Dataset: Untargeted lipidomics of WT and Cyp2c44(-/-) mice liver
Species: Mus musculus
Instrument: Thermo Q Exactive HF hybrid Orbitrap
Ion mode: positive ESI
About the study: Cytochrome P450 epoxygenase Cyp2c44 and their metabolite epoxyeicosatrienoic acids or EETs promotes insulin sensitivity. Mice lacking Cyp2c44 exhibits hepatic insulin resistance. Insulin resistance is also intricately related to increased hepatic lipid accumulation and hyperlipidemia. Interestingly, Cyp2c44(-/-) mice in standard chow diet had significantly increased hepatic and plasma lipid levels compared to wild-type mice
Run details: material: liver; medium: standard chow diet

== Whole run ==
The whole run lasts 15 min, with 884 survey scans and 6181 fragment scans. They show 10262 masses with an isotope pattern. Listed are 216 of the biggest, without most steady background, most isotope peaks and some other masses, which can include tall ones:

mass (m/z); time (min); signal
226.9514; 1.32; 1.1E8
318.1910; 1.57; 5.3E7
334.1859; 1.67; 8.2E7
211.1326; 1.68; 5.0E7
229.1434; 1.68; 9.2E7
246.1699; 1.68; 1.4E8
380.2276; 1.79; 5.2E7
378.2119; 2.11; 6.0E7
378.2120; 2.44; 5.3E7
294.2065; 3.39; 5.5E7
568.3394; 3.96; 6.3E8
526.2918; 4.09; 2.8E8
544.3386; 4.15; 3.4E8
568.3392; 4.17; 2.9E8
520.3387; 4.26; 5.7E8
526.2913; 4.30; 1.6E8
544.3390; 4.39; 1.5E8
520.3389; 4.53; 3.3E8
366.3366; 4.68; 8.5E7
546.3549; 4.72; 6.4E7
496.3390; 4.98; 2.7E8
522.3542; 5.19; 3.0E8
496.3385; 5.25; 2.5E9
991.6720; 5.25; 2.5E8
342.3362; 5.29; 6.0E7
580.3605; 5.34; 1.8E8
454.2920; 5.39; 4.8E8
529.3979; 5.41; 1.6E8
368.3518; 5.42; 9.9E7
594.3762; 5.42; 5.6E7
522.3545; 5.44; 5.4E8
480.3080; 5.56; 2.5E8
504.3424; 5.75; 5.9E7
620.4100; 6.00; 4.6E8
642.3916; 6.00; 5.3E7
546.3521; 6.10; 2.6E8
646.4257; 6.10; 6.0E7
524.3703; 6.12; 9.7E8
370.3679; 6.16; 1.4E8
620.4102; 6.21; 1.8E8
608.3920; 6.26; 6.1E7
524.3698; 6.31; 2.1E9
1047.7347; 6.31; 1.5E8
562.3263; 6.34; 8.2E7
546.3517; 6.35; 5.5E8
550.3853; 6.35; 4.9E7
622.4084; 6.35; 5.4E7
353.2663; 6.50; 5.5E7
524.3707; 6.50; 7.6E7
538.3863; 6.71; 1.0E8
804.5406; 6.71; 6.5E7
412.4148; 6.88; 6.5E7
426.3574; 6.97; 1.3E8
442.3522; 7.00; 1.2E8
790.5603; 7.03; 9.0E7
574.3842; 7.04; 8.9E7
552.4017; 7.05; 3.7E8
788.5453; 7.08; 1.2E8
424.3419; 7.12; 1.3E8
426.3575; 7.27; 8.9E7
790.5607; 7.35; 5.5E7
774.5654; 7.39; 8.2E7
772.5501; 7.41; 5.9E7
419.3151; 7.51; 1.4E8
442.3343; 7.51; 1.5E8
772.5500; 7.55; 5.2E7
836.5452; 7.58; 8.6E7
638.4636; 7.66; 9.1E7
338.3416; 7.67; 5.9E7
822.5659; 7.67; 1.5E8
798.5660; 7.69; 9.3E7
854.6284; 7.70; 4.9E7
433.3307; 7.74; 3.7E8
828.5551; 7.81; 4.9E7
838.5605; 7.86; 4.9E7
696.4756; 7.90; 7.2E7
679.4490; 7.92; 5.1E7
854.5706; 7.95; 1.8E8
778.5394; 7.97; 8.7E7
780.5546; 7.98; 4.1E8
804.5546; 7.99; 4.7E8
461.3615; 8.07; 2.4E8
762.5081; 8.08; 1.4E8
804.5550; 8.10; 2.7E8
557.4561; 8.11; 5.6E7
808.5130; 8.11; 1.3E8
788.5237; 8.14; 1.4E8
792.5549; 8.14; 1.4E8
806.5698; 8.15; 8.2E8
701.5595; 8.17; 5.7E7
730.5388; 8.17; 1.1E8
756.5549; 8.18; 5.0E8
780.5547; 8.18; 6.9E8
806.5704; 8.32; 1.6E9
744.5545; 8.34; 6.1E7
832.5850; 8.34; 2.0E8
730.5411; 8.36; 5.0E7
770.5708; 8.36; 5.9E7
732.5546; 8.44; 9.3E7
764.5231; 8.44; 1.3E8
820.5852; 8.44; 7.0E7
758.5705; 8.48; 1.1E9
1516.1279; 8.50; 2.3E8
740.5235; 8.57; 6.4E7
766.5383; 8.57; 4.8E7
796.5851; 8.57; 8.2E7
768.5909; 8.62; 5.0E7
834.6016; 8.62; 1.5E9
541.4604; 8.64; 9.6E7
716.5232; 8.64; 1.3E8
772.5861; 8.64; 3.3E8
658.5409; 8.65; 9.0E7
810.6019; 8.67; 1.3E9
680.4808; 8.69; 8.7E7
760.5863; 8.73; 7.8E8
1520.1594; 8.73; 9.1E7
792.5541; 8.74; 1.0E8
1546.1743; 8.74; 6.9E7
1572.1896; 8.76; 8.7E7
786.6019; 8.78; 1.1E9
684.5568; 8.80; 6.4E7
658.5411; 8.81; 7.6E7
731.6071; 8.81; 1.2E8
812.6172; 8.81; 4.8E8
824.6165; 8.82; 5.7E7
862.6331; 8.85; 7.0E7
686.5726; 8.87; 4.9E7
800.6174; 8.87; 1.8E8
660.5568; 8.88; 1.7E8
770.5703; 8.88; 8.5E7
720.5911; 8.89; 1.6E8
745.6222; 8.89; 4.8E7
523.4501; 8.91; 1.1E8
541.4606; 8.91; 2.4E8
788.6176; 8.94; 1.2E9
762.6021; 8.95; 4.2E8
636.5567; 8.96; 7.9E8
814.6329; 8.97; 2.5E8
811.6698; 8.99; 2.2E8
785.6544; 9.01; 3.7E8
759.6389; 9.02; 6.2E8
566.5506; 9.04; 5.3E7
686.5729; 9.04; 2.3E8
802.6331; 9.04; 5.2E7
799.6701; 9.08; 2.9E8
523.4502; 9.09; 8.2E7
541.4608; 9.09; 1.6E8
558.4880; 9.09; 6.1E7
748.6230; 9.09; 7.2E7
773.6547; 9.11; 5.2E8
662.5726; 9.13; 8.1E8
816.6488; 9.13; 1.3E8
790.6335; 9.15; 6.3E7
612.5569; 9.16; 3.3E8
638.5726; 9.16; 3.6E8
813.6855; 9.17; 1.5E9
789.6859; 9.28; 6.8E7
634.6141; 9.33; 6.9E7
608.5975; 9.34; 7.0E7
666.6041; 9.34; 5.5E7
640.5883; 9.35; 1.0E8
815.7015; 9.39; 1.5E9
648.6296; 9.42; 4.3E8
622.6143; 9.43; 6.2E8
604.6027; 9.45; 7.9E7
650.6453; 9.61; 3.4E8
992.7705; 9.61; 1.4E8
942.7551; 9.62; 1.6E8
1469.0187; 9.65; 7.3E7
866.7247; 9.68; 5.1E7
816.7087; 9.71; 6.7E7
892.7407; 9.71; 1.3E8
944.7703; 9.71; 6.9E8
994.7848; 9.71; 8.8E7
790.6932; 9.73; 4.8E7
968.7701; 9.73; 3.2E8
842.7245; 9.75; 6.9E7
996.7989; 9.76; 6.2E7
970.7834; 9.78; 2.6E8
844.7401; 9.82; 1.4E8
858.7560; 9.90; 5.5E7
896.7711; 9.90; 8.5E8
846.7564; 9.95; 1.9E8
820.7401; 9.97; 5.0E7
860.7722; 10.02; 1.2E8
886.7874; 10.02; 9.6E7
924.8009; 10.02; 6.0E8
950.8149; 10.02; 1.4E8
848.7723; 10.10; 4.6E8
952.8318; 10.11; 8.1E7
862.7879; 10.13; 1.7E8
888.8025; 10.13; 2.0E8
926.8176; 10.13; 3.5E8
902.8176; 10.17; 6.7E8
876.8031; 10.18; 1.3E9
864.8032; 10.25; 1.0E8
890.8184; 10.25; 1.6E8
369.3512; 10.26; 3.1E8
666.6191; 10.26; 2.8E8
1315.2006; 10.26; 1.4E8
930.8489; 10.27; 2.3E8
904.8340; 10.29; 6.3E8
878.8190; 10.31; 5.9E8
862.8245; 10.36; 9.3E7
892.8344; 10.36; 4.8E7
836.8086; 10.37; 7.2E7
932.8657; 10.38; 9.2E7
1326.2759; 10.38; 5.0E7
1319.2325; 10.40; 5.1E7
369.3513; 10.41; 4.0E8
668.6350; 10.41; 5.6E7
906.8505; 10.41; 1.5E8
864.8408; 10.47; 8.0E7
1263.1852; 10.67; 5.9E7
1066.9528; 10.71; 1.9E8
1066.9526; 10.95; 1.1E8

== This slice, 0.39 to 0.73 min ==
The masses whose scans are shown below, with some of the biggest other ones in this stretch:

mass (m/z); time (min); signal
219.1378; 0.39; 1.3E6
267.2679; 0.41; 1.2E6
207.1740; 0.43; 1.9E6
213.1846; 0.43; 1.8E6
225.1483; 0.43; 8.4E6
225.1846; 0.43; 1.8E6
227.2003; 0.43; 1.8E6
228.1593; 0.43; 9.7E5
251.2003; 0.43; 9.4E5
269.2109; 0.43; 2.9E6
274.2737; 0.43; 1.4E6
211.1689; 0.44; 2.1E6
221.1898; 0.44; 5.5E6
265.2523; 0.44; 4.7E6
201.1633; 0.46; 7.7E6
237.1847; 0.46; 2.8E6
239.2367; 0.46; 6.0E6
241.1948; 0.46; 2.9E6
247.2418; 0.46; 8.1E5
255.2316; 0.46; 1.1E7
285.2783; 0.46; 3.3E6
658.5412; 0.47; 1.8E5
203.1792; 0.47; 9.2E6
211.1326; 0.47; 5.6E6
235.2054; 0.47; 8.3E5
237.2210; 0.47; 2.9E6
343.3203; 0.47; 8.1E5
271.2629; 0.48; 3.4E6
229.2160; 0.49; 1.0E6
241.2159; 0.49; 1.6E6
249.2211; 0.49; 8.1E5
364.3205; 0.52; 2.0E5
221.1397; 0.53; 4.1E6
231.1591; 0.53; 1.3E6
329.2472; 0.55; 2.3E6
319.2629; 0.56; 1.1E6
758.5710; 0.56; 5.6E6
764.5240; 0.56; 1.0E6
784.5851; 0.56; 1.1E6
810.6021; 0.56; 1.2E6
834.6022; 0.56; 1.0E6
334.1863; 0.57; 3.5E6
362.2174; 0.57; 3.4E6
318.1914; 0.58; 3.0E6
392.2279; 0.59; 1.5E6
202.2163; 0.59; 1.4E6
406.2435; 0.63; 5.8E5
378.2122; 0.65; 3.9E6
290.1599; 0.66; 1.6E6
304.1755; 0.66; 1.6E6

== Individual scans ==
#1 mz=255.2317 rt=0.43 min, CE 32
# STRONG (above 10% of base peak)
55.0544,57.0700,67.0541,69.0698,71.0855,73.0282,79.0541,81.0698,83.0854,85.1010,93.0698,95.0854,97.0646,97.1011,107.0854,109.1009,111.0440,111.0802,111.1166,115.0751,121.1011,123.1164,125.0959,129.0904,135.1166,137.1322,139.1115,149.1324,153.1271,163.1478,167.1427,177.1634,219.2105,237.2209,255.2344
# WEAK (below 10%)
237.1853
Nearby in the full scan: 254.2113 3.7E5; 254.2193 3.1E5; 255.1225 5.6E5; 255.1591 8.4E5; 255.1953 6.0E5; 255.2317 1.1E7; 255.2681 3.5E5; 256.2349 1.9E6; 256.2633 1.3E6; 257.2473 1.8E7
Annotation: Ion formula C16H31O2+; adduct and structure open.
Annotated peaks: 55.0544 C4H7+; 57.0700 C4H9+ (loss of C12H22O2); 67.0541 C5H7+ (loss of C11H24O2); 69.0698 C5H9+ (loss of C11H22O2); 71.0855 C5H11+ (loss of C11H20O2); 73.0282 C3H5O2+ (loss of C13H26); 79.0541 C6H7+; 81.0698 C6H9+ (loss of C10H22O2); 83.0854 C6H11+ (loss of C10H20O2); 85.1010 C6H13+ (loss of C10H18O2); 93.0698 C7H9+; 95.0854 C7H11+ (loss of C9H20O2); 97.0646 C6H9O+ (loss of C10H22O); 97.1011 C7H13+ (loss of C9H18O2); 107.0854 C8H11+; 109.1009 C8H13+ (loss of C8H18O2); 111.0802 C7H11O+ (loss of C9H20O); 111.1166 C8H15+ (loss of C8H16O2); 115.0751 C6H11O2+ (loss of C10H20); 125.0959 C8H13O+ (loss of C8H18O); 129.0904 C7H13O2+ (loss of C9H18); 135.1166 C10H15+; 137.1322 C10H17+ (loss of C6H14O2); 139.1115 C9H15O+ (loss of C7H16O); 153.1271 C10H17O+ (loss of C6H14O); 167.1427 C11H19O+ (loss of C5H12O); 177.1634 C13H21+; 219.2105 C16H27+ (loss of 2 H2O); 237.2209 C16H29O+ (loss of H2O); 255.2344 C16H31O2+ (precursor)

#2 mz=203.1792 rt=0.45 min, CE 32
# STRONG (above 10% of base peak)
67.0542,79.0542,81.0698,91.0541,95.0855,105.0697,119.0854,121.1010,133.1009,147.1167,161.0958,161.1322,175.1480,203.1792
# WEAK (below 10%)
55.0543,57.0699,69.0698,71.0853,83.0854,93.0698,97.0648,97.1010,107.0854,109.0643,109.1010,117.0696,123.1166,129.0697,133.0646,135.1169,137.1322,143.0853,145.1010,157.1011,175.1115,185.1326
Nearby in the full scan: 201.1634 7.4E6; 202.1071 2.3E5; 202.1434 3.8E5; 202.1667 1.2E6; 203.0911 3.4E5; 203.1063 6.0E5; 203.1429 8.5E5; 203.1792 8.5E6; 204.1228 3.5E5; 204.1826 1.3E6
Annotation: Ion formula C15H23+; adduct and structure open.
Annotated peaks: 55.0543 C4H7+ (loss of C11H16); 67.0542 C5H7+ (loss of C10H16); 69.0698 C5H9+ (loss of C10H14); 79.0542 C6H7+ (loss of C9H16); 81.0698 C6H9+ (loss of C9H14); 83.0854 C6H11+ (loss of C9H12); 91.0541 C7H7+ (loss of C8H16); 93.0698 C7H9+ (loss of C8H14); 95.0855 C7H11+ (loss of C8H12); 105.0697 C8H9+ (loss of C7H14); 107.0854 C8H11+ (loss of C7H12); 109.1010 C8H13+ (loss of C7H10); 119.0854 C9H11+ (loss of C6H12); 133.1009 C10H13+ (loss of C5H10); 135.1169 C10H15+ (loss of C5H8); 147.1167 C11H15+ (loss of C4H8); 161.1322 C12H17+ (loss of C3H6); 175.1480 C13H19+ (loss of C2H4); 203.1792 C15H23+ (precursor)

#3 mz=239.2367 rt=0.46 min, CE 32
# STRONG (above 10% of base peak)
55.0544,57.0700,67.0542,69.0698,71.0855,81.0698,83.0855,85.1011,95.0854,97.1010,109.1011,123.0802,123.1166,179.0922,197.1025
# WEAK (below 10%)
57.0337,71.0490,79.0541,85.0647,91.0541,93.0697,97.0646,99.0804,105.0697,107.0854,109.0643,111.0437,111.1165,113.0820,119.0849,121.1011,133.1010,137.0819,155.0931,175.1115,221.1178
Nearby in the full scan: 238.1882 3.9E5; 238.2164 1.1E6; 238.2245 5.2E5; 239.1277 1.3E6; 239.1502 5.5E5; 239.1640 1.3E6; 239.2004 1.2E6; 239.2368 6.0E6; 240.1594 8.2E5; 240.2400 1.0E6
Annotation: Ion formula C16H31O+; adduct and structure open. Likely class: Fatty Acyls.
Annotated peaks: 55.0544 C4H7+ (loss of C12H24O); 57.0337 C3H5O+ (loss of C13H26); 57.0700 C4H9+ (loss of C12H22O); 67.0542 C5H7+ (loss of C11H24O); 69.0698 C5H9+ (loss of C11H22O); 71.0490 C4H7O+ (loss of C12H24); 71.0855 C5H11+ (loss of C11H20O); 79.0541 C6H7+; 81.0698 C6H9+ (loss of C10H22O); 83.0855 C6H11+ (loss of C10H20O); 85.0647 C5H9O+ (loss of C11H22); 85.1011 C6H13+ (loss of C10H18O); 93.0697 C7H9+; 95.0854 C7H11+ (loss of C9H20O); 97.0646 C6H9O+ (loss of C10H22); 97.1010 C7H13+ (loss of C9H18O); 99.0804 C6H11O+ (loss of C10H20); 107.0854 C8H11+; 109.1011 C8H13+ (loss of C8H18O); 111.1165 C8H15+ (loss of C8H16O)

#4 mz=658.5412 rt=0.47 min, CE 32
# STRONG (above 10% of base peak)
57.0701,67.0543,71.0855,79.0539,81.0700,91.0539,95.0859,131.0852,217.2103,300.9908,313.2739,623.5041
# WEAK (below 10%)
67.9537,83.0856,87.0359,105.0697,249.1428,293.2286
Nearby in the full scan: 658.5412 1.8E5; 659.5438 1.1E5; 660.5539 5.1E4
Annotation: Tentative composition C41H72NO5+.
Annotated peaks: 57.0701 C4H9+; 67.0543 C5H7+; 71.0855 C5H11+; 79.0539 C6H7+; 81.0700 C6H9+; 83.0856 C6H11+; 91.0539 C7H7+; 95.0859 C7H11+; 105.0697 C8H9+; 131.0852 C10H11+; 313.2739 C19H37O3+; 623.5041 C41H67O4+ (loss of H2O + NH3)

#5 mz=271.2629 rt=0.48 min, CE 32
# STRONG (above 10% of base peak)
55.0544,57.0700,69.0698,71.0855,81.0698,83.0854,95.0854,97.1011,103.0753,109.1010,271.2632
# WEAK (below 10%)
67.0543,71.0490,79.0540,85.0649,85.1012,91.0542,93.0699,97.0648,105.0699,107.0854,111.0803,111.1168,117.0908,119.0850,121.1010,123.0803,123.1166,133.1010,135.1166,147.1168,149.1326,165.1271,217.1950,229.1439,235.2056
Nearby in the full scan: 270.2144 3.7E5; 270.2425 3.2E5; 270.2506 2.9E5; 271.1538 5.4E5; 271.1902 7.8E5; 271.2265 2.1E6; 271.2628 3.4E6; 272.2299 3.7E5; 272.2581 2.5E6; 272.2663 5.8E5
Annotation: Ion C17H35O2+, likely [M+H]+ of C17H34O2; structure open.
Annotated peaks: 55.0544 C4H7+; 57.0700 C4H9+; 67.0543 C5H7+; 69.0698 C5H9+; 71.0490 C4H7O+; 71.0855 C5H11+; 79.0540 C6H7+; 81.0698 C6H9+; 83.0854 C6H11+ (loss of C11H24O2); 85.0649 C5H9O+ (loss of C12H26O); 85.1012 C6H13+ (loss of C11H22O2); 93.0699 C7H9+; 95.0854 C7H11+; 97.0648 C6H9O+; 97.1011 C7H13+ (loss of C10H22O2); 103.0753 C5H11O2+ (loss of C12H24); 107.0854 C8H11+; 109.1010 C8H13+; 111.0803 C7H11O+; 111.1168 C8H15+ (loss of C9H20O2); 117.0908 C6H13O2+ (loss of C11H22); 135.1166 C10H15+; 149.1326 C11H17+; 271.2632 C17H35O2+ (precursor)

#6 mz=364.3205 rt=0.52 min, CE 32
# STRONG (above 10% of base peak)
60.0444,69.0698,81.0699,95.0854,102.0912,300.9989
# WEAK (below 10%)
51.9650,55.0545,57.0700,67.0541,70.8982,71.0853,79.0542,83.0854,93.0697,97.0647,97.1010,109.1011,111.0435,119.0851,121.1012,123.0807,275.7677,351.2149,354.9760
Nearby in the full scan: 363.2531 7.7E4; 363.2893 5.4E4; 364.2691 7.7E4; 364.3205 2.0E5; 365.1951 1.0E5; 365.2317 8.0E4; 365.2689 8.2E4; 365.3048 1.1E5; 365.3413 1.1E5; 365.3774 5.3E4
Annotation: Ion formula C23H42NO2+; adduct and structure open.
Annotated peaks: 55.0545 C4H7+; 57.0700 C4H9+; 67.0541 C5H7+; 69.0698 C5H9+; 71.0853 C5H11+; 79.0542 C6H7+; 81.0699 C6H9+; 83.0854 C6H11+; 93.0697 C7H9+; 95.0854 C7H11+; 97.0647 C6H9O+; 97.1010 C7H13+; 109.1011 C8H13+; 111.0435 C6H7O2+; 119.0851 C9H11+

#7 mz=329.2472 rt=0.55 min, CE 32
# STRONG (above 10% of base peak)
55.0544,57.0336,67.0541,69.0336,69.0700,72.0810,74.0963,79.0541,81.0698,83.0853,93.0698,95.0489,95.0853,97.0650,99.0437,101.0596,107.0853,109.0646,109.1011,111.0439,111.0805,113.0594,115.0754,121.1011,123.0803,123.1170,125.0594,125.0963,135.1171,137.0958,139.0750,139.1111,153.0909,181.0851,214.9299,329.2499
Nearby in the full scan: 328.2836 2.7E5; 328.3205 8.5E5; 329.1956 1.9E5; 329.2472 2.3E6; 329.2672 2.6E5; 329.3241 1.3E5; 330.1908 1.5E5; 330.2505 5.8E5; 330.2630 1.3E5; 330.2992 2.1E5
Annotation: Low-mass fragments fit 135.1171 C10H15+, 125.0963 C8H13O+, 111.0805 C7H11O+, 109.1011 C8H13+, 107.0853 C8H11+, 97.0650 C6H9O+, 95.0853 C7H11+, 93.0698 C7H9+, 83.0853 C6H11+, 81.0698 C6H9+, 79.0541 C6H7+, 74.0963 C4H12N+, 72.0810 C4H10N+, 69.0700 C5H9+, 69.0336 C4H5O+, 67.0541 C5H7+, 57.0336 C3H5O+, 55.0544 C4H7+.

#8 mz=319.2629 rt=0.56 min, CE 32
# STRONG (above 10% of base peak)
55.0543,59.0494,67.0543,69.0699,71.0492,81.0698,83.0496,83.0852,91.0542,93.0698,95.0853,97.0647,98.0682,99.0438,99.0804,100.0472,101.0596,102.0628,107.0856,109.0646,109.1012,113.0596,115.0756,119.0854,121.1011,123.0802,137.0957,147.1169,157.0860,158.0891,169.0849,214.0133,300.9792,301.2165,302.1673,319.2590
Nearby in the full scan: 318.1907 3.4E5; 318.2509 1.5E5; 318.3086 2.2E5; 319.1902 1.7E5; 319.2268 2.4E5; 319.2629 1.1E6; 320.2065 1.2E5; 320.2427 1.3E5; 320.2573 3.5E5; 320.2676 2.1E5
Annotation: Tentative composition C21H35O2+.
Annotated peaks: 55.0543 C4H7+; 59.0494 C3H7O+; 67.0543 C5H7+; 69.0699 C5H9+; 71.0492 C4H7O+; 81.0698 C6H9+; 83.0496 C5H7O+; 83.0852 C6H11+; 91.0542 C7H7+; 93.0698 C7H9+; 95.0853 C7H11+; 97.0647 C6H9O+; 99.0438 C5H7O2+; 99.0804 C6H11O+; 101.0596 C5H9O2+; 107.0856 C8H11+; 109.0646 C7H9O+; 109.1012 C8H13+; 113.0596 C6H9O2+; 115.0756 C6H11O2+; 119.0854 C9H11+; 137.0957 C9H13O+ (loss of C12H22O); 147.1169 C11H15+ (loss of C10H20O2); 319.2590 C21H35O2+ (precursor)
Ranked candidates for C21H34O2 [M+H]+: CC(O)CCC1C2CCC3=CC(=O)CCC3(C)C2CCC1(C)C, p=0.06; CCCCC1C2CCC3=CC(=O)CCC3(C)C2CCC1(C)CO, p=0.05; CC(O)C1CCCC2C(CCC3=CC(=O)CCC32C)C(C)CC1, p=0.03; none of these, p=0.86

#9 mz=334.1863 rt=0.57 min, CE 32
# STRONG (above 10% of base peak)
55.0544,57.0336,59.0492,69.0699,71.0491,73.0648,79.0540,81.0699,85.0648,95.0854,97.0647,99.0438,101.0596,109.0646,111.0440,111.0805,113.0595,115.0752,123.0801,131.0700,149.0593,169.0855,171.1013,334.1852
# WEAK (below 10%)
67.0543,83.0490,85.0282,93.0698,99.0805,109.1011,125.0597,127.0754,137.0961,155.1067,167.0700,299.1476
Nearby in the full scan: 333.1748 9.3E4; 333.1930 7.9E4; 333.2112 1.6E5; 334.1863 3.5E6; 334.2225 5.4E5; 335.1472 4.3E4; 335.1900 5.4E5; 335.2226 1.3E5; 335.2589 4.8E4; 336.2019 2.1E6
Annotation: Ion formula C15H28NO7+; adduct and structure open.
Annotated peaks: 55.0544 C4H7+; 57.0336 C3H5O+; 59.0492 C3H7O+; 67.0543 C5H7+; 69.0699 C5H9+; 71.0491 C4H7O+; 73.0648 C4H9O+; 79.0540 C6H7+; 81.0699 C6H9+; 83.0490 C5H7O+; 85.0282 C4H5O2+; 85.0648 C5H9O+; 93.0698 C7H9+; 95.0854 C7H11+; 97.0647 C6H9O+; 99.0438 C5H7O2+; 99.0805 C6H11O+; 101.0596 C5H9O2+; 109.0646 C7H9O+; 109.1011 C8H13+; 111.0440 C6H7O2+; 111.0805 C7H11O+; 113.0595 C6H9O2+; 115.0752 C6H11O2+; 125.0597 C7H9O2+; 127.0754 C7H11O2+; 131.0700 C6H11O3+; 137.0961 C9H13O+ (loss of C6H15NO6); 149.0593 C9H9O2+; 155.1067 C9H15O2+ (loss of C6H13NO5); 167.0700 C9H11O3+; 169.0855 C9H13O3+ (loss of C6H15NO4); 171.1013 C9H15O3+ (loss of C6H13NO4); 299.1476 C15H23O6+ (loss of H2O + NH3); 334.1852 C15H28NO7+ (precursor)

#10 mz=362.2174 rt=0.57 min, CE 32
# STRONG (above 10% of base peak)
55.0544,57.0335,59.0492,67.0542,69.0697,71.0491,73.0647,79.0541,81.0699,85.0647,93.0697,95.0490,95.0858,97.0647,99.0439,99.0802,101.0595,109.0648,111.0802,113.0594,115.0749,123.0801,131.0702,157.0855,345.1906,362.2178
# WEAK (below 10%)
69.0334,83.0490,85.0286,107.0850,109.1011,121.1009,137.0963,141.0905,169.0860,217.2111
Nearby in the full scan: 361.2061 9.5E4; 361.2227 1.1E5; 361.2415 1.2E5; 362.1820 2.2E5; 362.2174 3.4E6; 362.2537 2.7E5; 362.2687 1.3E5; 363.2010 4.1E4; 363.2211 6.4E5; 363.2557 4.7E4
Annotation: Ion formula C17H32NO7+; adduct and structure open.
Annotated peaks: 55.0544 C4H7+; 57.0335 C3H5O+; 59.0492 C3H7O+; 67.0542 C5H7+; 69.0334 C4H5O+; 69.0697 C5H9+; 71.0491 C4H7O+; 73.0647 C4H9O+; 79.0541 C6H7+; 81.0699 C6H9+; 83.0490 C5H7O+; 85.0286 C4H5O2+; 85.0647 C5H9O+; 93.0697 C7H9+; 95.0490 C6H7O+; 95.0858 C7H11+; 97.0647 C6H9O+; 99.0439 C5H7O2+; 99.0802 C6H11O+; 101.0595 C5H9O2+; 107.0850 C8H11+; 109.0648 C7H9O+; 109.1011 C8H13+; 111.0802 C7H11O+; 113.0594 C6H9O2+; 115.0749 C6H11O2+; 131.0702 C6H11O3+; 137.0963 C9H13O+; 141.0905 C8H13O2+; 157.0855 C8H13O3+; 169.0860 C9H13O3+ (loss of C8H19NO4); 345.1906 C17H29O7+ (loss of NH3); 362.2178 C17H32NO7+ (precursor)

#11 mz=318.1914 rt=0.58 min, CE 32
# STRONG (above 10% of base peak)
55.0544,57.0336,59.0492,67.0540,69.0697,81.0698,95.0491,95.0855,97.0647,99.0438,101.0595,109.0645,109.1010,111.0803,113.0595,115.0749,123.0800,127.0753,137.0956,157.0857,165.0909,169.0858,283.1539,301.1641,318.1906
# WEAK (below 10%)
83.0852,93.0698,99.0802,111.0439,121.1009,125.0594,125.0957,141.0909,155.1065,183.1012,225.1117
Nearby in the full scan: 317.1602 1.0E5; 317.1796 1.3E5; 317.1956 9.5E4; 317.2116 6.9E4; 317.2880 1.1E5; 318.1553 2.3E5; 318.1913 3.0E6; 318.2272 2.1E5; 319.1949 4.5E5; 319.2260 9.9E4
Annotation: Ion formula C15H28NO6+; adduct and structure open.
Annotated peaks: 55.0544 C4H7+; 57.0336 C3H5O+; 59.0492 C3H7O+; 67.0540 C5H7+; 69.0697 C5H9+; 81.0698 C6H9+; 83.0852 C6H11+; 93.0698 C7H9+; 95.0491 C6H7O+; 95.0855 C7H11+; 97.0647 C6H9O+; 99.0438 C5H7O2+; 99.0802 C6H11O+; 101.0595 C5H9O2+; 109.0645 C7H9O+; 109.1010 C8H13+; 111.0439 C6H7O2+; 111.0803 C7H11O+; 113.0595 C6H9O2+; 115.0749 C6H11O2+; 125.0594 C7H9O2+ (loss of C8H19NO4); 125.0957 C8H13O+ (loss of C7H15NO5); 127.0753 C7H11O2+ (loss of C8H17NO4); 137.0956 C9H13O+ (loss of C6H15NO5); 141.0909 C8H13O2+ (loss of C7H15NO4); 155.1065 C9H15O2+ (loss of C6H13NO4); 157.0857 C8H13O3+ (loss of C7H15NO3); 165.0909 C10H13O2+; 169.0858 C9H13O3+ (loss of C6H15NO3); 183.1012 C10H15O3+ (loss of C5H13NO3); 225.1117 C12H17O4+; 283.1539 C15H23O5+ (loss of H2O + NH3); 301.1641 C15H25O6+ (loss of NH3); 318.1906 C15H28NO6+ (precursor)

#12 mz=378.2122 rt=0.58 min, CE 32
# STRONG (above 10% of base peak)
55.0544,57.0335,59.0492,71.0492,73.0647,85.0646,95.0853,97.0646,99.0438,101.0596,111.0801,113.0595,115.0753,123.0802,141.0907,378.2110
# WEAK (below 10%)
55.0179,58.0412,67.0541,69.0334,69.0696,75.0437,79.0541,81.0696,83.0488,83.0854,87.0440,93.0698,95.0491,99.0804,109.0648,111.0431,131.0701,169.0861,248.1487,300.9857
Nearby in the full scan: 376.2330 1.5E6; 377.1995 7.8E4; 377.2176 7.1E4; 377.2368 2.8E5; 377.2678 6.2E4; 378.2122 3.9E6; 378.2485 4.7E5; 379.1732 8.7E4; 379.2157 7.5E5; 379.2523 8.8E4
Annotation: Ion formula C17H32NO8+; adduct and structure open.
Annotated peaks: 55.0179 C3H3O+; 55.0544 C4H7+; 57.0335 C3H5O+; 59.0492 C3H7O+; 67.0541 C5H7+; 69.0334 C4H5O+; 69.0696 C5H9+; 71.0492 C4H7O+; 73.0647 C4H9O+; 75.0437 C3H7O2+; 79.0541 C6H7+; 81.0696 C6H9+; 83.0488 C5H7O+; 83.0854 C6H11+; 85.0646 C5H9O+; 87.0440 C4H7O2+; 93.0698 C7H9+; 95.0491 C6H7O+; 95.0853 C7H11+; 97.0646 C6H9O+; 99.0438 C5H7O2+; 99.0804 C6H11O+; 101.0596 C5H9O2+; 109.0648 C7H9O+; 111.0431 C6H7O2+; 111.0801 C7H11O+; 113.0595 C6H9O2+; 115.0753 C6H11O2+; 131.0701 C6H11O3+; 141.0907 C8H13O2+; 169.0861 C9H13O3+; 248.1487 C11H22NO5+ (loss of C6H10O3); 378.2110 C17H32NO8+ (precursor)
Ranked candidates for C17H28O8 [M+NH4]+: C(OCC(COCC1CO1)(COCC1CO1)COCC1CO1)C1CO1, p=0.12; none of these, p=0.88

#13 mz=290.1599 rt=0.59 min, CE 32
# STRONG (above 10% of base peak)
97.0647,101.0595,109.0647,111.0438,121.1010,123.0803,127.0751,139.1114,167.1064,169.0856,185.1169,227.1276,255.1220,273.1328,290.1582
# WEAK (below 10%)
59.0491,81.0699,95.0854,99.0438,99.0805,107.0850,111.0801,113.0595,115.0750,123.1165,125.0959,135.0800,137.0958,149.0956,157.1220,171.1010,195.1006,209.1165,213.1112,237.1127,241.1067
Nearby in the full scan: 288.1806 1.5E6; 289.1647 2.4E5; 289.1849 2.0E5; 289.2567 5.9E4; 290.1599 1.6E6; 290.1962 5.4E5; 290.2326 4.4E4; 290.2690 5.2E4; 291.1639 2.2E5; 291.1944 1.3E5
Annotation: Ion formula C13H24NO6+; adduct and structure open.
Annotated peaks: 59.0491 C3H7O+; 81.0699 C6H9+; 95.0854 C7H11+ (loss of C6H13NO6); 97.0647 C6H9O+ (loss of C7H15NO5); 99.0438 C5H7O2+ (loss of C8H17NO4); 99.0805 C6H11O+ (loss of C7H13NO5); 101.0595 C5H9O2+ (loss of C8H15NO4); 107.0850 C8H11+ (loss of C5H13NO6); 109.0647 C7H9O+ (loss of C6H15NO5); 111.0438 C6H7O2+ (loss of C7H17NO4); 111.0801 C7H11O+ (loss of C6H13NO5); 113.0595 C6H9O2+ (loss of C7H15NO4); 115.0750 C6H11O2+ (loss of C7H13NO4); 125.0959 C8H13O+ (loss of C5H11NO5); 127.0751 C7H11O2+ (loss of C6H13NO4); 135.0800 C9H11O+; 137.0958 C9H13O+ (loss of C4H11NO5); 139.1114 C9H15O+ (loss of C4H9NO5); 149.0956 C10H13O+; 157.1220 C9H17O2+ (loss of C4H7NO4); 167.1064 C10H15O2+ (loss of C3H9NO4); 169.0856 C9H13O3+ (loss of C4H11NO3); 171.1010 C9H15O3+ (loss of C4H9NO3); 185.1169 C10H17O3+ (loss of C3H7NO3); 195.1006 C11H15O3+; 209.1165 C12H17O3+; 213.1112 C11H17O4+ (loss of C2H7NO2); 227.1276 C12H19O4+ (loss of CH5NO2); 237.1127 C13H17O4+ (loss of 2 H2O + NH3); 241.1067 C12H17O5+; 255.1220 C13H19O5+ (loss of H2O + NH3); 273.1328 C13H21O6+ (loss of NH3); 290.1582 C13H24NO6+ (precursor)

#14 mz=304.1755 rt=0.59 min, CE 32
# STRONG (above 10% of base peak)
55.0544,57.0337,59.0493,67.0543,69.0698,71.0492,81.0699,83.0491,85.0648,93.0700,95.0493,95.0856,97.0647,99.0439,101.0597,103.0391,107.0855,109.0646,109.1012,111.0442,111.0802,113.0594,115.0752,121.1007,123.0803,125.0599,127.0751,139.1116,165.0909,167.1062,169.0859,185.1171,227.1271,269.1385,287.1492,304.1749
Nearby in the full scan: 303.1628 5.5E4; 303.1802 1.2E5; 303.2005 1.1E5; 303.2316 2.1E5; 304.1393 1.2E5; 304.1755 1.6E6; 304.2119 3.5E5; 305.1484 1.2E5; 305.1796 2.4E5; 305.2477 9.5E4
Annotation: Ion formula C14H26NO6+; adduct and structure open.
Annotated peaks: 55.0544 C4H7+; 57.0337 C3H5O+; 59.0493 C3H7O+; 67.0543 C5H7+; 69.0698 C5H9+; 71.0492 C4H7O+; 81.0699 C6H9+; 83.0491 C5H7O+; 85.0648 C5H9O+; 93.0700 C7H9+; 95.0493 C6H7O+; 95.0856 C7H11+; 97.0647 C6H9O+; 99.0439 C5H7O2+; 101.0597 C5H9O2+; 103.0391 C4H7O3+; 107.0855 C8H11+ (loss of C6H15NO6); 109.0646 C7H9O+ (loss of C7H17NO5); 109.1012 C8H13+ (loss of C6H13NO6); 111.0442 C6H7O2+ (loss of C8H19NO4); 111.0802 C7H11O+ (loss of C7H15NO5); 113.0594 C6H9O2+ (loss of C8H17NO4); 115.0752 C6H11O2+ (loss of C8H15NO4); 125.0599 C7H9O2+ (loss of C7H17NO4); 127.0751 C7H11O2+ (loss of C7H15NO4); 139.1116 C9H15O+ (loss of C5H11NO5); 165.0909 C10H13O2+; 167.1062 C10H15O2+ (loss of C4H11NO4); 169.0859 C9H13O3+ (loss of C5H13NO3); 185.1171 C10H17O3+ (loss of C4H9NO3); 227.1271 C12H19O4+ (loss of C2H7NO2); 269.1385 C14H21O5+ (loss of H2O + NH3); 287.1492 C14H23O6+ (loss of NH3); 304.1749 C14H26NO6+ (precursor)

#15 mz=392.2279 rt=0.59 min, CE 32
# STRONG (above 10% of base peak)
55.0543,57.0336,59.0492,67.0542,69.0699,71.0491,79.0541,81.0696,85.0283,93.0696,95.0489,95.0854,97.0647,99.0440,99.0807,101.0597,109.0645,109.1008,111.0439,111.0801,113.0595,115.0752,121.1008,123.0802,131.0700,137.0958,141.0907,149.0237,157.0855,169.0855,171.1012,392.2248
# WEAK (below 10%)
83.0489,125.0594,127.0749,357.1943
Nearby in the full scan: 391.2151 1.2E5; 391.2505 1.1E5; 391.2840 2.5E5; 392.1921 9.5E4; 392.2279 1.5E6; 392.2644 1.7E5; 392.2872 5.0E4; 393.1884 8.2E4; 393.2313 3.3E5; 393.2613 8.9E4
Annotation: Ion C18H34NO8+, likely [M+NH4]+ of C18H30O8; structure open.
Annotated peaks: 55.0543 C4H7+; 57.0336 C3H5O+; 59.0492 C3H7O+; 67.0542 C5H7+; 69.0699 C5H9+; 71.0491 C4H7O+; 79.0541 C6H7+; 81.0696 C6H9+; 83.0489 C5H7O+; 85.0283 C4H5O2+; 93.0696 C7H9+; 95.0489 C6H7O+; 95.0854 C7H11+; 97.0647 C6H9O+; 99.0440 C5H7O2+; 99.0807 C6H11O+; 101.0597 C5H9O2+; 109.0645 C7H9O+; 109.1008 C8H13+; 111.0439 C6H7O2+; 111.0801 C7H11O+; 113.0595 C6H9O2+; 115.0752 C6H11O2+; 125.0594 C7H9O2+; 127.0749 C7H11O2+; 131.0700 C6H11O3+; 137.0958 C9H13O+; 141.0907 C8H13O2+; 149.0237 C8H5O3+; 157.0855 C8H13O3+; 169.0855 C9H13O3+; 171.1012 C9H15O3+; 392.2248 C18H34NO8+ (precursor)

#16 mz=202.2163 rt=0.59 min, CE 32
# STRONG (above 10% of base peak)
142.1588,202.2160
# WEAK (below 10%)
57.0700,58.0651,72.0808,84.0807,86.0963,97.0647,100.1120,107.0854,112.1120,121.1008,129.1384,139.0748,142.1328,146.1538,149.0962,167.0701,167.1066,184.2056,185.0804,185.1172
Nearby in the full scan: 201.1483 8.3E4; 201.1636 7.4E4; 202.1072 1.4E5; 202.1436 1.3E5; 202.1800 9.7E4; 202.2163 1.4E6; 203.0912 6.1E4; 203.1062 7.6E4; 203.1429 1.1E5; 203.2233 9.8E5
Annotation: Ion C12H28NO+, likely [M+H]+ of C12H27NO; structure open.
Annotated peaks: 86.0963 C5H12N+ (loss of C7H16O); 100.1120 C6H14N+ (loss of C6H14O); 142.1588 C9H20N+ (loss of C3H8O); 184.2056 C12H26N+ (loss of H2O); 202.2160 C12H28NO+ (precursor)
Ranked candidates for C12H27NO [M+H]+: 4-(dibutylamino)butan-2-ol, CCCCN(CCCC)CCC(C)O (in silico), p=0.16; none of these, p=0.84

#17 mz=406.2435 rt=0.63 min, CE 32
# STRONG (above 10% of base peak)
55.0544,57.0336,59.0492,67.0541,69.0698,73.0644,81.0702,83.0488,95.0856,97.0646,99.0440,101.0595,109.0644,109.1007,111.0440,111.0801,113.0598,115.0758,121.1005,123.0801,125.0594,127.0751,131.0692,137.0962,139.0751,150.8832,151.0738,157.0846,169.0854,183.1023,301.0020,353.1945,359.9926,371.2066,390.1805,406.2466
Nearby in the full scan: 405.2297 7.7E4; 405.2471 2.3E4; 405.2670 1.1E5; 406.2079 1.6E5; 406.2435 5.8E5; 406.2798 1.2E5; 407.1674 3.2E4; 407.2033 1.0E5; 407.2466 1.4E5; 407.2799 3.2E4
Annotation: Precursor loses H2O + NH3 to 371.2066. Ranked ion formulas (unconfirmed): C19H36NO8+, score 0.65. Assuming C19H36NO8+: assigned ions: 371.2066 C19H31O7+, 353.1945 C19H29O6+, 183.1023 C10H15O3+, 169.0854 C9H13O3+, 139.0751 C8H11O2+, 137.0962 C9H13O+, 131.0692 C6H11O3+, 127.0751 C7H11O2+, 125.0594 C7H9O2+, 115.0758 C6H11O2+, 113.0598 C6H9O2+, 111.0801 C7H11O+, 111.0440 C6H7O2+, 109.1007 C8H13+, 109.0644 C7H9O+, 101.0595 C5H9O2+, 99.0440 C5H7O2+, 97.0646 C6H9O+, 95.0856 C7H11+, 83.0488 C5H7O+, 81.0702 C6H9+, 73.0644 C4H9O+, 69.0698 C5H9+, 67.0541 C5H7+, 59.0492 C3H7O+, 57.0336 C3H5O+, 55.0544 C4H7+.

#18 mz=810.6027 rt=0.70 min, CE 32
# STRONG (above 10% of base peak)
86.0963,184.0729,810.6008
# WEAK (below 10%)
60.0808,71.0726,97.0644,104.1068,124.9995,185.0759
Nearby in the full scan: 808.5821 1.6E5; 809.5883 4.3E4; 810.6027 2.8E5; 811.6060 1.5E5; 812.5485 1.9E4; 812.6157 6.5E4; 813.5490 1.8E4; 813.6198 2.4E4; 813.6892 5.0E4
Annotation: [M+H]+ of PC 38:4, C46H84NO8P (rule-based lipid annotation).
Annotated peaks: 86.0963 C5H12N+; 124.9995 C2H6O4P+; 184.0729 C5H15NO4P+; 810.6008 C46H85NO8P+ (precursor)

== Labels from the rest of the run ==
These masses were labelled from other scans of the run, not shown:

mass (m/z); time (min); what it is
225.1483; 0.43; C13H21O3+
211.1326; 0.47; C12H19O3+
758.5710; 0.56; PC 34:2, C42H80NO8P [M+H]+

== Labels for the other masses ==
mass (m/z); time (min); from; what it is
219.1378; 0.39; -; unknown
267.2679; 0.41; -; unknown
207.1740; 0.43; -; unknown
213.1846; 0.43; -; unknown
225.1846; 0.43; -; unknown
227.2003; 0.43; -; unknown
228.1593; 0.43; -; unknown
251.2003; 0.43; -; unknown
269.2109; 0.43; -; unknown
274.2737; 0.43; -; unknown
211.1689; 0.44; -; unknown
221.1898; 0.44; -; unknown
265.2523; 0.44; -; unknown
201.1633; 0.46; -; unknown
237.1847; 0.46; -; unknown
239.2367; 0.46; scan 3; C16H31O+
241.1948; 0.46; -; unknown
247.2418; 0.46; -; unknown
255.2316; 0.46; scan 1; C16H31O2+
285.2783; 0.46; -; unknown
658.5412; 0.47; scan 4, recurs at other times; tentatively C41H72NO5+ (perhaps background, or a peak's tail)
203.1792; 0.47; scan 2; C15H23+
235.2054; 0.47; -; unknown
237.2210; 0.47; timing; probably an in-source fragment of the molecule that gives 255.2316 (C16H31O2+)
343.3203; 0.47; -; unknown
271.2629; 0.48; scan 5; probably C17H34O2 [M+H]+
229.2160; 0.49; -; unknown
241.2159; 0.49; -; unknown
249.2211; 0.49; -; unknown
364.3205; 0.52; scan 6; C23H42NO2+
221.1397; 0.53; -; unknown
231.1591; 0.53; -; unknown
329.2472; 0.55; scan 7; unknown
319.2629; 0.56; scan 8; tentatively C21H35O2+
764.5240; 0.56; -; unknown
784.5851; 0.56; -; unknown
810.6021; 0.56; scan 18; PC 38:4, C46H84NO8P [M+H]+
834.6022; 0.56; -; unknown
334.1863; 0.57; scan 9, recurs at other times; C15H28NO7+ (perhaps background, or a peak's tail)
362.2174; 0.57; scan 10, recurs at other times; C17H32NO7+ (perhaps background, or a peak's tail)
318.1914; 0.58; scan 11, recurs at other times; C15H28NO6+ (perhaps background, or a peak's tail)
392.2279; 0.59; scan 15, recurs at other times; probably C18H30O8 [M+NH4]+ (perhaps background, or a peak's tail)
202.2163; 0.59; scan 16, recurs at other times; probably C12H27NO [M+H]+ (perhaps background, or a peak's tail)
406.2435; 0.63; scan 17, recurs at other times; unknown (perhaps background, or a peak's tail)
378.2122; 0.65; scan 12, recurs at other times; C17H32NO8+ (perhaps background, or a peak's tail)
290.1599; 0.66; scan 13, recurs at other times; C13H24NO6+ (perhaps background, or a peak's tail)
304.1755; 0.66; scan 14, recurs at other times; C14H26NO6+ (perhaps background, or a peak's tail)